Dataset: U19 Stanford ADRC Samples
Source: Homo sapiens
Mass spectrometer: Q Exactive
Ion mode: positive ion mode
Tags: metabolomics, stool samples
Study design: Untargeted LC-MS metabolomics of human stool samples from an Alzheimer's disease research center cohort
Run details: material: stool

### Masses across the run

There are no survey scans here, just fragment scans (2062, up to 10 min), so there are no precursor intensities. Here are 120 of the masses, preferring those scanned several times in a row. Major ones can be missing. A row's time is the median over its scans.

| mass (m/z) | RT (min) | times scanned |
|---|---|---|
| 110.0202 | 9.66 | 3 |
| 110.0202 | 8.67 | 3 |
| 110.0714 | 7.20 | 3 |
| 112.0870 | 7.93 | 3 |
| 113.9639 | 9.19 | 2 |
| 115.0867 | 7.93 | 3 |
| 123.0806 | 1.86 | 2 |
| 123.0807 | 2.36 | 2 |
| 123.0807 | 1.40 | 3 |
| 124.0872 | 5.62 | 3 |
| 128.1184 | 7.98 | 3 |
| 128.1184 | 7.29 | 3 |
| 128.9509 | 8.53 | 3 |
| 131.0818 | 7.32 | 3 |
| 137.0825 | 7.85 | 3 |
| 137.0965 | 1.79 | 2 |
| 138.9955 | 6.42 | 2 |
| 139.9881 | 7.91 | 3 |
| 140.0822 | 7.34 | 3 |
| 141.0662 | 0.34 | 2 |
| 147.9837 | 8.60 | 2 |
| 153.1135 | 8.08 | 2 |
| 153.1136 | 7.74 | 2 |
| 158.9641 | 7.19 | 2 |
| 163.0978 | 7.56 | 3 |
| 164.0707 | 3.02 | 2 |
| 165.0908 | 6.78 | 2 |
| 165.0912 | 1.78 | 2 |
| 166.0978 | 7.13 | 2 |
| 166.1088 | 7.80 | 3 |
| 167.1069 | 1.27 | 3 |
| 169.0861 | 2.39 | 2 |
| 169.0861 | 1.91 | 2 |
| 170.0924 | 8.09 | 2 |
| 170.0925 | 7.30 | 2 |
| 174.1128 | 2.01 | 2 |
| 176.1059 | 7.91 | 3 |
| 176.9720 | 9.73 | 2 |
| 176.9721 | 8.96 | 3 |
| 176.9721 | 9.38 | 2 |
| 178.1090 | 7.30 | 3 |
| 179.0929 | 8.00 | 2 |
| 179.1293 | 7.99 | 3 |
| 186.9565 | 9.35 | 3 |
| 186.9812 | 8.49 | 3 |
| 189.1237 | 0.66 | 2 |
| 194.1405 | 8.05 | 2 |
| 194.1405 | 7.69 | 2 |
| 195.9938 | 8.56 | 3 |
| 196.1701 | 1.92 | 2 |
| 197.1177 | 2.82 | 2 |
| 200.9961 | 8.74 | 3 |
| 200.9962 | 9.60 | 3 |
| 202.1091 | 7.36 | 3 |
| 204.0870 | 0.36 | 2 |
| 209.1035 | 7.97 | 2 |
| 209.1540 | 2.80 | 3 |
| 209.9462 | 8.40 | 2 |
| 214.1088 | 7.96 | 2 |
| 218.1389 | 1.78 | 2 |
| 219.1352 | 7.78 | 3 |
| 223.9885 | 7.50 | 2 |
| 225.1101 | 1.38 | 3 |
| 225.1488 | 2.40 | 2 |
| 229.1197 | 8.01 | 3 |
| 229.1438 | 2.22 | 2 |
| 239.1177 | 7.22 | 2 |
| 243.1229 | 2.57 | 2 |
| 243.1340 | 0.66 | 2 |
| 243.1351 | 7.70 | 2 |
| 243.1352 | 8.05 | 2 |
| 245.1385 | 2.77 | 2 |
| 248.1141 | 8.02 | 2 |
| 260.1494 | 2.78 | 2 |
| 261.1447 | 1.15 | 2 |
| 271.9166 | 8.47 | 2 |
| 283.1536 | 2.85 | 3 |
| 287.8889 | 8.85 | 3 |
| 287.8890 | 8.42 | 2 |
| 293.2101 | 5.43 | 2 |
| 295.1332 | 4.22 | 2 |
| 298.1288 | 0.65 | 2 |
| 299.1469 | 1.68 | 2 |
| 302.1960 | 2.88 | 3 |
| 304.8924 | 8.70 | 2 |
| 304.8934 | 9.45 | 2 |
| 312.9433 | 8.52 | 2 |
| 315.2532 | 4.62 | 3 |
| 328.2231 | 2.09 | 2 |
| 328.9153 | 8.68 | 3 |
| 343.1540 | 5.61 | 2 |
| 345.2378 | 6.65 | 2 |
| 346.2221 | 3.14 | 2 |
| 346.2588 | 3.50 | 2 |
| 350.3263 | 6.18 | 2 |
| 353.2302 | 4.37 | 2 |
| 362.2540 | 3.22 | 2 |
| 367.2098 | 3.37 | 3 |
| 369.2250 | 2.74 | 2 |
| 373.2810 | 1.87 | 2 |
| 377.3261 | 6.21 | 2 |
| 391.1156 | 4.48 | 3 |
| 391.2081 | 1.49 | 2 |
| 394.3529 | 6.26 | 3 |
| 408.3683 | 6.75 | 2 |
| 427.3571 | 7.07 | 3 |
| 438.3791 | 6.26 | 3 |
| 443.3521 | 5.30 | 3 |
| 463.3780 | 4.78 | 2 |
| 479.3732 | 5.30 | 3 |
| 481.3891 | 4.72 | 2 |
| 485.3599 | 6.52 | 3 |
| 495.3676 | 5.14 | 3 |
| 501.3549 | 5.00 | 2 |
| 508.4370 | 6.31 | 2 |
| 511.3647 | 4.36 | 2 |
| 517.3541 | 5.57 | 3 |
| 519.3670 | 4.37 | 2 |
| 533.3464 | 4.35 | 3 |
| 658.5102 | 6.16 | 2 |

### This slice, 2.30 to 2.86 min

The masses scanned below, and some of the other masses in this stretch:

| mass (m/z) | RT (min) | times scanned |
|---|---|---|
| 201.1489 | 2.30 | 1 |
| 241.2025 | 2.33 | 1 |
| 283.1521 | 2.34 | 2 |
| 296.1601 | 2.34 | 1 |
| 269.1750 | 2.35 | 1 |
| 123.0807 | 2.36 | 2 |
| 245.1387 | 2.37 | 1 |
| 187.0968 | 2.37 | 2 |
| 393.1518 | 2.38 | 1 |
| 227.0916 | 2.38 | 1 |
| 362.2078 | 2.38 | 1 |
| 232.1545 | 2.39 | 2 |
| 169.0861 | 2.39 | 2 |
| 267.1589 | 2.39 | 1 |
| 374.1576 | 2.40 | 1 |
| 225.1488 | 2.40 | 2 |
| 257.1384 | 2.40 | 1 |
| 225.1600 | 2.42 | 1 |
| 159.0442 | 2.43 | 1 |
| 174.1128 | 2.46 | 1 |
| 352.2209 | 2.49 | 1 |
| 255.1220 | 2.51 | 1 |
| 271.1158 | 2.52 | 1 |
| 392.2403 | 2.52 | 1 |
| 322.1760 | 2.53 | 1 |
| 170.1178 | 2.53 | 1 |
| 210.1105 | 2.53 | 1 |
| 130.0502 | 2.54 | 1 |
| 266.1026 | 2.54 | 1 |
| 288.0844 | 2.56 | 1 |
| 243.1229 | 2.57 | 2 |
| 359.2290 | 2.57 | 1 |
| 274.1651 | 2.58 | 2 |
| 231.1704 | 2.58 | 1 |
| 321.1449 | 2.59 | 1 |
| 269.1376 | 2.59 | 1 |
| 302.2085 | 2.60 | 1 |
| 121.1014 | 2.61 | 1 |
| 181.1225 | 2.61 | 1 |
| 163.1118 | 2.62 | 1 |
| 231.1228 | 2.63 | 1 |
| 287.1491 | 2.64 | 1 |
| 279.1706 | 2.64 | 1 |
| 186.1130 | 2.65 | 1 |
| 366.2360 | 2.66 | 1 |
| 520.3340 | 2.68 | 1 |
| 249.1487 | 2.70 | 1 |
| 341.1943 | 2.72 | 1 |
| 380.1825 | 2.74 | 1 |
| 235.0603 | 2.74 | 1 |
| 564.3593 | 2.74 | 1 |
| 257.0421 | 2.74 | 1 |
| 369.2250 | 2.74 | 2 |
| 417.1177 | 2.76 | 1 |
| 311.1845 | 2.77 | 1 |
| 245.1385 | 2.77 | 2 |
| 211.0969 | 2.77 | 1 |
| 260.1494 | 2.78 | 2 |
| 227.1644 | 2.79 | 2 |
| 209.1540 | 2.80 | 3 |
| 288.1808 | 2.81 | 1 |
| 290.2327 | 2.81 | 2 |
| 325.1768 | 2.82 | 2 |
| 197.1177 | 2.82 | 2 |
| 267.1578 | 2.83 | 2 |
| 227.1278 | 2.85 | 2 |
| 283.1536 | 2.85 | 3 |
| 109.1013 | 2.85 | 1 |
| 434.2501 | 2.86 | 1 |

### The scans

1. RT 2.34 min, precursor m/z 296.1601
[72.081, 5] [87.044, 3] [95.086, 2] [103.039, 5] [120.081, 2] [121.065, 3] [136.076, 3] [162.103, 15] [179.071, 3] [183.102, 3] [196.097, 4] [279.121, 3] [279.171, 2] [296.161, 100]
Tentative formulas, best first: C14H22N3O4+ 0.67. If right, neutral C14H21N3O4, [M+H]+. Under C14H22N3O4+: assigned product ions: 196.097 C10H14NO3+, 183.102 C10H15O3+, 179.071 C10H11O3+, 162.103 C9H12N3+, 136.076 C8H10NO+, 121.065 C8H9O+, 120.081 C8H10N+, 103.039 C4H7O3+, 95.086 C7H11+, 87.044 C4H7O2+, 72.081 C4H10N+.

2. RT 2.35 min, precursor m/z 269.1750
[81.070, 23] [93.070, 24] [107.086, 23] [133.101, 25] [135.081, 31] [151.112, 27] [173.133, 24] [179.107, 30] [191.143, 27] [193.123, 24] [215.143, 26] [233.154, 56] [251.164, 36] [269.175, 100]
Level 3: related to the [M+H]+ ion of Verrucarol, CC1=CC2OC3CC(O)C(C)(C2(CO)CC1)C31CO1, with +H2 (+2.0157 Da). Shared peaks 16, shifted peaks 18. Ion C15H25O4+, neutral C15H24O4. Treat the relationship as a lead only.
Annotated peaks:
- 269.175 C15H25O4+ precursor
- 251.164 C15H23O3+ loss of H2O
- 233.154 C15H21O2+ loss of 2 H2O
- 215.143 C15H19O+ loss of 3 H2O
- 191.143 C13H19O+ loss of C2H6O3
- 173.133 C13H17+
- 135.081 C9H11O+ loss of C6H14O3
- 133.101 C10H13+ loss of C5H12O4
- 107.086 C8H11+ loss of C7H14O4
- 93.070 C7H9+ loss of C8H16O4
- 81.070 C6H9+ loss of C9H16O4

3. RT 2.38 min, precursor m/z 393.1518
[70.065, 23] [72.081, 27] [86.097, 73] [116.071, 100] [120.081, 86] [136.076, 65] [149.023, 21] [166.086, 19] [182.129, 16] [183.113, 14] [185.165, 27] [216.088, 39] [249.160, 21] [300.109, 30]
Tentative formulas, best first: C16H29N2O5S2+ 0.10. By mass alone: 136.076 C8H10NO+, 120.081 C8H10N+, 116.071 C5H10NO2+, 86.097 C5H12N+, 72.081 C4H10N+, 70.065 C4H8N+. Often a marker: 136.076 (tyrosine immonium), 120.081 (phenylalanine immonium), 86.097 (leucine or isoleucine immonium); isomers are possible.

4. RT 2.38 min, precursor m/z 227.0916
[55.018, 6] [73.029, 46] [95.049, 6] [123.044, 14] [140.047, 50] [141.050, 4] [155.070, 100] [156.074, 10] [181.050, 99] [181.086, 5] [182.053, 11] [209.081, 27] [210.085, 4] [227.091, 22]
Ion C11H15O5+, likely [M+H]+ of C11H14O5; structure open. Likely class: Organooxygen compounds.
Annotated peaks:
- 227.091 C11H15O5+ precursor
- 209.081 C11H13O4+ loss of H2O
- 181.086 C10H13O3+ loss of CH2O2
- 181.050 C9H9O4+ loss of C2H6O
- 155.070 C8H11O3+ loss of C3H4O2
- 140.047 C7H8O3+•
- 123.044 C7H7O2+ loss of C4H8O3
- 95.049 C6H7O+ loss of C5H8O4
- 73.029 C3H5O2+ loss of C8H10O3
- 55.018 C3H3O+ loss of C8H12O4
Structure candidates for C11H14O5 [M+H]+, most likely first:
- COc1cc(C(=O)CCO)cc(OC)c1O (0.44)
- COc1cc(C(=O)CCO)cc(CO)c1O (0.03)
- not listed (0.53)

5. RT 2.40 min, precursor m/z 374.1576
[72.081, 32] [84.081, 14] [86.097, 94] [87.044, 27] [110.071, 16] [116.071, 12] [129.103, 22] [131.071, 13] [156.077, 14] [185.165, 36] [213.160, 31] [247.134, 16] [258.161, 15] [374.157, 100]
Tentative composition C18H25NNaO6+. Another ion of the same compound would help confirm this.
Annotated peaks:
- 374.157 C18H25NNaO6+ precursor
- 247.134 C15H19O3+ loss of C3H6NNaO3
- 131.071 C6H11O3+
- 116.071 C5H10NO2+
- 87.044 C4H7O2+
- 86.097 C5H12N+
- 84.081 C5H10N+
- 72.081 C4H10N+

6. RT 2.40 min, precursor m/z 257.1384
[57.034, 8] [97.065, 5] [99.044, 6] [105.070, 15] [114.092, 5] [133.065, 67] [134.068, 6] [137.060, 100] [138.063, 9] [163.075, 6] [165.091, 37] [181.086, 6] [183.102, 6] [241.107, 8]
Ion C13H21O5+, likely [M+H]+ of C13H20O5; structure open.
Annotated peaks:
- 241.107 C12H17O5+ loss of CH4
- 183.102 C10H15O3+ loss of C3H6O2
- 181.086 C10H13O3+ loss of C3H8O2
- 165.091 C10H13O2+ loss of C3H8O3
- 163.075 C10H11O2+
- 137.060 C8H9O2+ loss of C5H12O3
- 133.065 C9H9O+
- 105.070 C8H9+ loss of C5H12O5
- 99.044 C5H7O2+ loss of C8H14O3
- 97.065 C6H9O+ loss of C7H12O4
- 57.034 C3H5O+
Structure candidates for C13H20O5 [M+H]+, most likely first:
- 2-[4-(3-Hydroxypropyl)-2-methoxyphenoxy]-1,3-propanediol, COc1cc(CCCO)ccc1OC(CO)CO (0.18)
- not listed (0.82)

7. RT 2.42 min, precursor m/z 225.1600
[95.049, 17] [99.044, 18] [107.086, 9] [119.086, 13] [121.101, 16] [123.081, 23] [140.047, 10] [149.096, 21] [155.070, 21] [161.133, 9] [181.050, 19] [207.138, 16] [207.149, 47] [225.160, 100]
Tentative composition C12H21N2O2+.
Annotated peaks:
- 225.160 C12H21N2O2+ precursor
- 207.149 C12H19N2O+ loss of H2O
- 149.096 C10H13O+ loss of C2H8N2O
- 123.081 C8H11O+ loss of C4H10N2O
- 121.101 C9H13+ loss of C3H8N2O2
- 119.086 C9H11+ loss of C3H10N2O2
- 107.086 C8H11+ loss of C4H10N2O2
- 99.044 C5H7O2+ loss of C7H14N2
- 95.049 C6H7O+ loss of C6H14N2O

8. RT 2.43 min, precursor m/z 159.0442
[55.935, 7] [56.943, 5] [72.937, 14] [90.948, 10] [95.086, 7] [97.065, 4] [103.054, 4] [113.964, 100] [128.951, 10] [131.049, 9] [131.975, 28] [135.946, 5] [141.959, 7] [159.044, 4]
Tentative composition C10H7O2+. Possibly formed in the source. Some main peaks are unassigned, so the spectrum may be mixed.

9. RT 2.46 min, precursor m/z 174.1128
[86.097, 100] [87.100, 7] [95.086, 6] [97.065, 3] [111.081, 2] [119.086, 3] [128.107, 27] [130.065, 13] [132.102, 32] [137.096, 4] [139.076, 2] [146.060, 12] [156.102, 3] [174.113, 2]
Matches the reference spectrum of N-acetyl-l-leucine. Formula C8H15NO3, ion [M+H]+, structure CC(=O)NC(CC(C)C)C(=O)O. Regioisomers cannot be ruled out by MS2. Belongs to Organic acids and derivatives / Carboxylic acids and derivatives.
Annotated peaks:
- 174.113 C8H16NO3+ precursor
- 156.102 C8H14NO2+ loss of H2O
- 132.102 C6H14NO2+ loss of C2H2O
- 128.107 C7H14NO+ loss of CH2O2
- 86.097 C5H12N+ loss of C3H4O3

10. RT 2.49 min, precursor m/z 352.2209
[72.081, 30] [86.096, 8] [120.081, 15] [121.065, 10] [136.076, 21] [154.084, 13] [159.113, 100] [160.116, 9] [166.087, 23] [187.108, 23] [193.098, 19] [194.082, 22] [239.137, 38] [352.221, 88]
Ion C16H31N3NaO4+, likely [M+Na]+ of C16H31N3O4; structure open.
Annotated peaks:
- 352.221 C16H31N3NaO4+ precursor
- 239.137 C10H20N2NaO3+ loss of C6H11NO
- 193.098 C10H13N2O2+
- 187.108 C8H15N2O3+ loss of C8H16NNaO
- 166.087 C9H12NO2+
- 159.113 C7H15N2O2+ loss of C9H16NNaO2
- 154.084 C6H13NNaO2+ loss of C10H18N2O2
- 136.076 C8H10NO+
- 121.065 C8H9O+
- 120.081 C8H10N+
- 86.096 C5H12N+
- 72.081 C4H10N+

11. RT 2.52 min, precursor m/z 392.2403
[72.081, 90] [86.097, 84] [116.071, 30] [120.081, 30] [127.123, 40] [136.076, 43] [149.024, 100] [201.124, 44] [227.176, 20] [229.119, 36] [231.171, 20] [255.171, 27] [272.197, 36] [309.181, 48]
By mass alone: 136.076 C8H10NO+, 127.123 C7H15N2+, 120.081 C8H10N+, 116.071 C5H10NO2+, 86.097 C5H12N+, 72.081 C4H10N+. Often a marker: 136.076 (tyrosine immonium), 120.081 (phenylalanine immonium), 86.097 (leucine or isoleucine immonium); isomers are possible.

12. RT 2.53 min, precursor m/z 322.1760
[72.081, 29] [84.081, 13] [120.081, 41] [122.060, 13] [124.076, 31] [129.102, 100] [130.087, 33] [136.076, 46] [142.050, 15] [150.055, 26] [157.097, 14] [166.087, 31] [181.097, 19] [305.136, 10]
Ion C16H24N3O4+, likely [M+H]+ of C16H23N3O4; structure open.
Annotated peaks:
- 181.097 C9H13N2O2+ loss of C7H11NO2
- 166.087 C9H12NO2+ loss of C7H12N2O2
- 157.097 C7H13N2O2+ loss of C9H11NO2
- 150.055 C8H8NO2+ loss of C8H16N2O2
- 142.050 C6H8NO3+ loss of C10H16N2O
- 136.076 C8H10NO+ loss of C8H14N2O3
- 130.087 C6H12NO2+ loss of C10H12N2O2
- 129.102 C6H13N2O+ loss of C10H11NO3
- 124.076 C7H10NO+ loss of C9H14N2O3
- 122.060 C7H8NO+
- 120.081 C8H10N+
- 84.081 C5H10N+
- 72.081 C4H10N+

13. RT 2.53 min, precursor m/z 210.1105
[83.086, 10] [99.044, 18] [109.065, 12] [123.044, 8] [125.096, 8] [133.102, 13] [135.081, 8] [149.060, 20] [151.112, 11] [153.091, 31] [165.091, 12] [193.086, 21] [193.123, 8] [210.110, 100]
The ion is C9H17NNaO3+. Another ion of the same compound would help confirm this.
Annotated peaks:
- 210.110 C9H17NNaO3+ precursor
- 153.091 C9H13O2+
- 135.081 C9H11O+
- 125.096 C8H13O+ loss of CH4NNaO2
- 123.044 C7H7O2+
- 109.065 C7H9O+
- 99.044 C5H7O2+ loss of C4H10NNaO
- 83.086 C6H11+ loss of C3H6NNaO3

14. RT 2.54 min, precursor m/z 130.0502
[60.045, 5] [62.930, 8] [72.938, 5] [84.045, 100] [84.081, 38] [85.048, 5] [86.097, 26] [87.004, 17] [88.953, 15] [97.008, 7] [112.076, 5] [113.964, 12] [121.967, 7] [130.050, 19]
The ion is C5H8NO3+.

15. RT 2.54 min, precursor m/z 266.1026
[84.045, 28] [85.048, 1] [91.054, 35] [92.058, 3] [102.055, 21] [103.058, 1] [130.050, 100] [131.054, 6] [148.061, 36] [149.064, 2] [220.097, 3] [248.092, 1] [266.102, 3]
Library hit: N-Phenylacetylglutamic acid; C13H15NO5; [M+H]+; O=C(O)CCC(NC(=O)Cc1ccccc1)C(=O)O. Class: Organic acids and derivatives / Carboxylic acids and derivatives.
Annotated peaks:
- 266.102 C13H16NO5+ precursor
- 220.097 C12H14NO3+ loss of CH2O2
- 148.061 C5H10NO4+ loss of C8H6O
- 130.050 C5H8NO3+ loss of C8H8O2
- 102.055 C4H8NO2+ loss of C9H8O3
- 91.054 C7H7+ benzyl/tropylium
- 84.045 C4H6NO+ loss of C9H10O4

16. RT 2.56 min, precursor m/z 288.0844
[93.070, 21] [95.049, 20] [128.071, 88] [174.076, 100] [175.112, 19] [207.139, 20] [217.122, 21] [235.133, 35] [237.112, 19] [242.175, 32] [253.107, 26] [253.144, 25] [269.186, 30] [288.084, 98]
Elutes with scan 15, and the two masses fit one molecule, C13H15NO5, as [M+H]+ there and [M+Na]+ here. Likely N-Phenylacetylglutamic acid, O=C(O)CCC(NC(=O)Cc1ccccc1)C(=O)O (C13H15NO5, [M+Na]+). Likely class: Carboxylic acids and derivatives. Another ion of the same compound would help confirm this.
Annotated peaks:
- 288.084 C13H15NNaO5+ precursor
- 175.112 C12H15O+ loss of CNNaO4
- 174.076 C7H12NO4+ loss of C6H3NaO
- 128.071 C6H10NO2+ loss of C7H5NaO3
- 95.049 C6H7O+ loss of C7H8NNaO4
- 93.070 C7H9+ loss of C6H6NNaO5

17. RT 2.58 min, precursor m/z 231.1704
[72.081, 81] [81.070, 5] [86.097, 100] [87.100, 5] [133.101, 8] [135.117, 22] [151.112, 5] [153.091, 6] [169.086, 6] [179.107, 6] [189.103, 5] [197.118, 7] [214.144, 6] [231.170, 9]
The ion is C11H23N2O3+. Likely class: Carboxylic acids and derivatives.
Annotated peaks:
- 231.170 C11H23N2O3+ precursor
- 214.144 C11H20NO3+ loss of NH3
- 153.091 C9H13O2+
- 151.112 C10H15O+
- 135.117 C10H15+
- 133.101 C10H13+
- 86.097 C5H12N+ loss of C6H11NO3
- 81.070 C6H9+ loss of C5H14N2O3
- 72.081 C4H10N+ loss of C7H13NO3

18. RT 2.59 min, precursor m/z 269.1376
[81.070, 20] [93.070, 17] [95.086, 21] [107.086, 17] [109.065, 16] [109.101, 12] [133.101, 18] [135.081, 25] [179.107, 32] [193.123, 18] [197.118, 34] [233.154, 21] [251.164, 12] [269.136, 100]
Precursor loses C6H10O5 to 107.086. By mass alone: 135.081 C9H11O+, 133.101 C10H13+, 109.101 C8H13+, 109.065 C7H9O+, 107.086 C8H11+, 95.086 C7H11+, 93.070 C7H9+, 81.070 C6H9+.

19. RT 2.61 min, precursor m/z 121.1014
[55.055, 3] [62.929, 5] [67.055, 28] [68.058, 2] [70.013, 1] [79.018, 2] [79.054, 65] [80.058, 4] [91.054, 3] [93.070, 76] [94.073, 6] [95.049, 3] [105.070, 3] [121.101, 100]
The ion is C9H13+.
Annotated peaks:
- 121.101 C9H13+ precursor
- 93.070 C7H9+ loss of C2H4
- 91.054 C7H7+ loss of C2H6
- 79.054 C6H7+ loss of C3H6
- 67.055 C5H7+ loss of C4H6

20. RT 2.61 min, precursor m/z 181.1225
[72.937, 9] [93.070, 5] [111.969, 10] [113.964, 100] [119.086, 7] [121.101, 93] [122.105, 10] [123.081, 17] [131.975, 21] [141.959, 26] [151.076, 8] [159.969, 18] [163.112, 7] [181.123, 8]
Ion C11H17O2+, likely [M+H]+ of C11H16O2; structure open. Some main peaks are unassigned, so the spectrum may be mixed.

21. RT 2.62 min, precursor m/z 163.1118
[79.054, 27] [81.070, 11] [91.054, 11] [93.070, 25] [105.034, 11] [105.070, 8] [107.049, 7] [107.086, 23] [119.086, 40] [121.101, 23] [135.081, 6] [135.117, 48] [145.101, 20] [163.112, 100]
Appears at about the same time as scan 20, and together they fit one molecule, C11H16O2, as [M+H]+ there and [M+H-H2O]+ here. That would make the ion C11H15O+.
Annotated peaks:
- 163.112 C11H15O+ precursor
- 145.101 C11H13+ loss of H2O
- 135.117 C10H15+ loss of CO
- 135.081 C9H11O+ loss of C2H4
- 121.101 C9H13+ loss of C2H2O
- 119.086 C9H11+ loss of C2H4O
- 107.086 C8H11+ loss of C3H4O
- 107.049 C7H7O+ loss of C4H8
- 105.070 C8H9+ loss of C3H6O
- 105.034 C7H5O+ loss of C4H10
- 93.070 C7H9+ loss of C4H6O
- 91.054 C7H7+ loss of C4H8O
- 81.070 C6H9+ loss of C5H6O
- 79.054 C6H7+ loss of C5H8O

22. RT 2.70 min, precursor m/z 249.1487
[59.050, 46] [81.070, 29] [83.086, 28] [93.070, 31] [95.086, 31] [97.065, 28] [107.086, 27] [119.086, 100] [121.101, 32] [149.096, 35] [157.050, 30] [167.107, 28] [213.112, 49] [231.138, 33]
Ion C15H21O3+, likely [M+H]+ of C15H20O3; structure open.
Annotated peaks:
- 231.138 C15H19O2+ loss of H2O
- 167.107 C10H15O2+ loss of C5H6O
- 149.096 C10H13O+ loss of C5H8O2
- 121.101 C9H13+ loss of C6H8O3
- 119.086 C9H11+ loss of C6H10O3
- 107.086 C8H11+ loss of C7H10O3
- 97.065 C6H9O+ loss of C9H12O2
- 95.086 C7H11+ loss of C8H10O3
- 93.070 C7H9+ loss of C8H12O3
- 83.086 C6H11+ loss of C9H10O3
- 81.070 C6H9+ loss of C9H12O3
- 59.050 C3H7O+ loss of C12H14O2

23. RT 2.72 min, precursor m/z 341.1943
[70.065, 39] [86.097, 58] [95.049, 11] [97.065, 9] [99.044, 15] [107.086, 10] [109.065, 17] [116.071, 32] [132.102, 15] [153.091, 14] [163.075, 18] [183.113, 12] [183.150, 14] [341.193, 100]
By mass alone: 153.091 C9H13O2+, 132.102 C6H14NO2+, 116.071 C5H10NO2+, 109.065 C7H9O+, 107.086 C8H11+, 99.044 C5H7O2+, 97.065 C6H9O+, 95.049 C6H7O+, 86.097 C5H12N+, 70.065 C4H8N+. Often a marker: 86.097 (leucine or isoleucine immonium), 70.065 (proline immonium); isomers are possible.

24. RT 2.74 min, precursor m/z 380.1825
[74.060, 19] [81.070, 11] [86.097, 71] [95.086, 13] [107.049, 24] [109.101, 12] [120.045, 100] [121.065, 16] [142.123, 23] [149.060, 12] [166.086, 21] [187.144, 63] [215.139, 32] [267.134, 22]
Tentative composition C18H26N3O6+. A better scan would help confirm this.
Annotated peaks:
- 267.134 C13H19N2O4+ loss of C5H7NO2
- 215.139 C10H19N2O3+ loss of C8H7NO3
- 187.144 C9H19N2O2+ loss of C9H7NO4
- 166.086 C9H12NO2+
- 149.060 C9H9O2+
- 142.123 C8H16NO+
- 121.065 C8H9O+
- 120.045 C7H6NO+
- 109.101 C8H13+
- 107.049 C7H7O+
- 95.086 C7H11+
- 86.097 C5H12N+
- 81.070 C6H9+
- 74.060 C3H8NO+

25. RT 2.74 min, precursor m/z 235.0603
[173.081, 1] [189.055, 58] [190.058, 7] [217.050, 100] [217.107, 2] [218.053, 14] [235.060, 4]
Ion C12H11O5+, likely [M+H]+ of C12H10O5; structure open.
Annotated peaks:
- 235.060 C12H11O5+ precursor
- 217.050 C12H9O4+ loss of H2O
- 189.055 C11H9O3+ loss of CH2O2
Structure candidates for C12H10O5 [M+H]+, most likely first:
- Cc1cc(=O)c2c(CC(=O)O)cc(O)cc2o1 (0.12)
- Anhydrobrazilic Acid, COc1ccc2c(=O)c(CC(=O)O)coc2c1 (0.08)
- 6-acetyl-5,7-dihydroxy-2-methylchromen-4-one, CC(=O)c1c(O)cc2oc(C)cc(=O)c2c1O (0.04)
- not listed (0.76)

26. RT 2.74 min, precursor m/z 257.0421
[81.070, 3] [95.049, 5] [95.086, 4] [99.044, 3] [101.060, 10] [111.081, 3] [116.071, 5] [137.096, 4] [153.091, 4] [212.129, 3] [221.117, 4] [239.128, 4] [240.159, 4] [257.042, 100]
Elutes with scan 25, and the two masses fit one molecule, C12H10O5, as [M+H]+ there and [M+Na]+ here. Going by this scan only: Tentative formulas, best first: C10H13N2O2S2+ 0.10. By mass alone: 116.071 C5H10NO2+, 101.060 C5H9O2+, 99.044 C5H7O2+, 95.049 C6H7O+.

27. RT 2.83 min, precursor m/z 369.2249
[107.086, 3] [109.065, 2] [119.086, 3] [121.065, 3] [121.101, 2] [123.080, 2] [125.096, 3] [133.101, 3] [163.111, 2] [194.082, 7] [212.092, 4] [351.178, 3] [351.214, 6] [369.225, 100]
Precursor loses H2O to 351.214. By mass alone: 133.101 C10H13+, 125.096 C8H13O+, 123.080 C8H11O+, 121.101 C9H13+, 121.065 C8H9O+, 119.086 C9H11+, 109.065 C7H9O+, 107.086 C8H11+.

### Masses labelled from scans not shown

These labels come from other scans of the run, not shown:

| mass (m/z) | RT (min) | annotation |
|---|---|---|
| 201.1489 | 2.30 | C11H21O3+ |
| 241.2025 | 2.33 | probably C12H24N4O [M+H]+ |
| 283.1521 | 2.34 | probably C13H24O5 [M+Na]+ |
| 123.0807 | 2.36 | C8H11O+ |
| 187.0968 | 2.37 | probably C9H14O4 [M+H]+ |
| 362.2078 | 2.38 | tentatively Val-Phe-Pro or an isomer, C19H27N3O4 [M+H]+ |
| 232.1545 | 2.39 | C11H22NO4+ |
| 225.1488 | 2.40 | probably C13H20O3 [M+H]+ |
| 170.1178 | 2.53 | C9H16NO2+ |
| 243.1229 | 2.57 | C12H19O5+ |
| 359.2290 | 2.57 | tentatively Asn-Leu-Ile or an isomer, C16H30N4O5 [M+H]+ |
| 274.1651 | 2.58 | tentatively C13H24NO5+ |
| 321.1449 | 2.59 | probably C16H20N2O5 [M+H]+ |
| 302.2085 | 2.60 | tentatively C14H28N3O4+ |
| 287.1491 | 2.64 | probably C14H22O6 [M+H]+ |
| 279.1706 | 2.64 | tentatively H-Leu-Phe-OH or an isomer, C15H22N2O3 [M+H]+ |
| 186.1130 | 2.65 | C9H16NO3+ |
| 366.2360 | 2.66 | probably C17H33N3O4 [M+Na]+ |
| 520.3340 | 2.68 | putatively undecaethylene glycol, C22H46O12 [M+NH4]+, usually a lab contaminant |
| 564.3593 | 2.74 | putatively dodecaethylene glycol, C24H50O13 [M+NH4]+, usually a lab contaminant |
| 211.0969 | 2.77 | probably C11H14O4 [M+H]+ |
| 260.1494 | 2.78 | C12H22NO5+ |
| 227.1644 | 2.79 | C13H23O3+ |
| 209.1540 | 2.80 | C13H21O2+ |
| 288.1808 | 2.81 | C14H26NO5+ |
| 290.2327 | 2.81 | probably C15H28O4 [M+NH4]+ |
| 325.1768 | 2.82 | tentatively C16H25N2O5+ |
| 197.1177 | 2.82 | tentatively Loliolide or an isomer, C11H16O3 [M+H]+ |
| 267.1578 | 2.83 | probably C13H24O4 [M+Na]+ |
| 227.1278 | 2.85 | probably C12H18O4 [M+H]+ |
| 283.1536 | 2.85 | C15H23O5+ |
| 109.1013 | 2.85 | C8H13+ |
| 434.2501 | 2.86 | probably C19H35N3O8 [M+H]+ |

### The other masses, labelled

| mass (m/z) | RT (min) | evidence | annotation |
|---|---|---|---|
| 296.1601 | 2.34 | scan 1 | unassigned |
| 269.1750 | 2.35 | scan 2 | probably C15H24O4 [M+H]+ |
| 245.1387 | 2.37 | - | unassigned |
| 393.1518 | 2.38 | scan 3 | unassigned |
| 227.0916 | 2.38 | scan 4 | probably C11H14O5 [M+H]+ |
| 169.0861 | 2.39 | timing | probably [M+H-H2O]+ of the molecule that gives 187.0968 (C9H14O4) |
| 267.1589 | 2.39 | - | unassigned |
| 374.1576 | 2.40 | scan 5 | tentatively C18H25NNaO6+ |
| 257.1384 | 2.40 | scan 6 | probably C13H20O5 [M+H]+ |
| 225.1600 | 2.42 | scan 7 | tentatively C12H21N2O2+ |
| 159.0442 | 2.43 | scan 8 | tentatively C10H7O2+ (the spectrum may be mixed) |
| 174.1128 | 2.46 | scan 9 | putatively N-acetyl-l-leucine or an isomer, C8H15NO3 [M+H]+ |
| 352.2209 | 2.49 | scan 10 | probably C16H31N3O4 [M+Na]+ |
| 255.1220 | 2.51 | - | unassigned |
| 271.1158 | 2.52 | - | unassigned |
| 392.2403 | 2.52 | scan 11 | unassigned |
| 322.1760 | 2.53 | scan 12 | probably C16H23N3O4 [M+H]+ |
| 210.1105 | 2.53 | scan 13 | probably C9H17NNaO3+ |
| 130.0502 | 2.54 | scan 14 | probably C5H8NO3+ |
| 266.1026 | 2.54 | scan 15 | putatively N-Phenylacetylglutamic acid, C13H15NO5 [M+H]+ |
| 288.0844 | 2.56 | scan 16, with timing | probably [M+Na]+ of the molecule that gives 266.1026 (putatively N-Phenylacetylglutamic acid) |
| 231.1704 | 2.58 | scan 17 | C11H23N2O3+ |
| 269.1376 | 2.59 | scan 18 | unassigned |
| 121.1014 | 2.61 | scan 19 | C9H13+ |
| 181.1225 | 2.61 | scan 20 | probably C11H16O2 [M+H]+ (the spectrum may be mixed) |
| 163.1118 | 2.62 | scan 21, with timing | probably [M+H-H2O]+ of the molecule that gives 181.1225 (C11H16O2) |
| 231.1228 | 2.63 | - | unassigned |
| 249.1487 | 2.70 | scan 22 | probably C15H20O3 [M+H]+ |
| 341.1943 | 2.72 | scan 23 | unassigned |
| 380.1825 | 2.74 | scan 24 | tentatively C18H26N3O6+ |
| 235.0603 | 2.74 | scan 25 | probably C12H10O5 [M+H]+ |
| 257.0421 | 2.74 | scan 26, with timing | probably [M+Na]+ of the molecule that gives 235.0603 (C12H10O5) |
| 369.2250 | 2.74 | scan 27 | unassigned |
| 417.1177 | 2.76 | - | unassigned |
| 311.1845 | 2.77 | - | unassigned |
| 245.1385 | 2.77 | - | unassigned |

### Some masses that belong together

- At 2.37 min, 2 masses probably come from one molecule, C9H14O4: 187.0968 [M+H]+ and 169.0861 [M+H-H2O]+.
- At 2.54 min, 2 masses probably come from one molecule, putatively N-Phenylacetylglutamic acid (C13H15NO5): 266.1026 [M+H]+ and 288.0844 [M+Na]+.
- At 2.61 min, 2 masses probably come from one molecule, C11H16O2: 181.1225 [M+H]+ and 163.1118 [M+H-H2O]+.
- At 2.74 min, 2 masses probably come from one molecule, C12H10O5: 235.0603 [M+H]+ and 257.0421 [M+Na]+.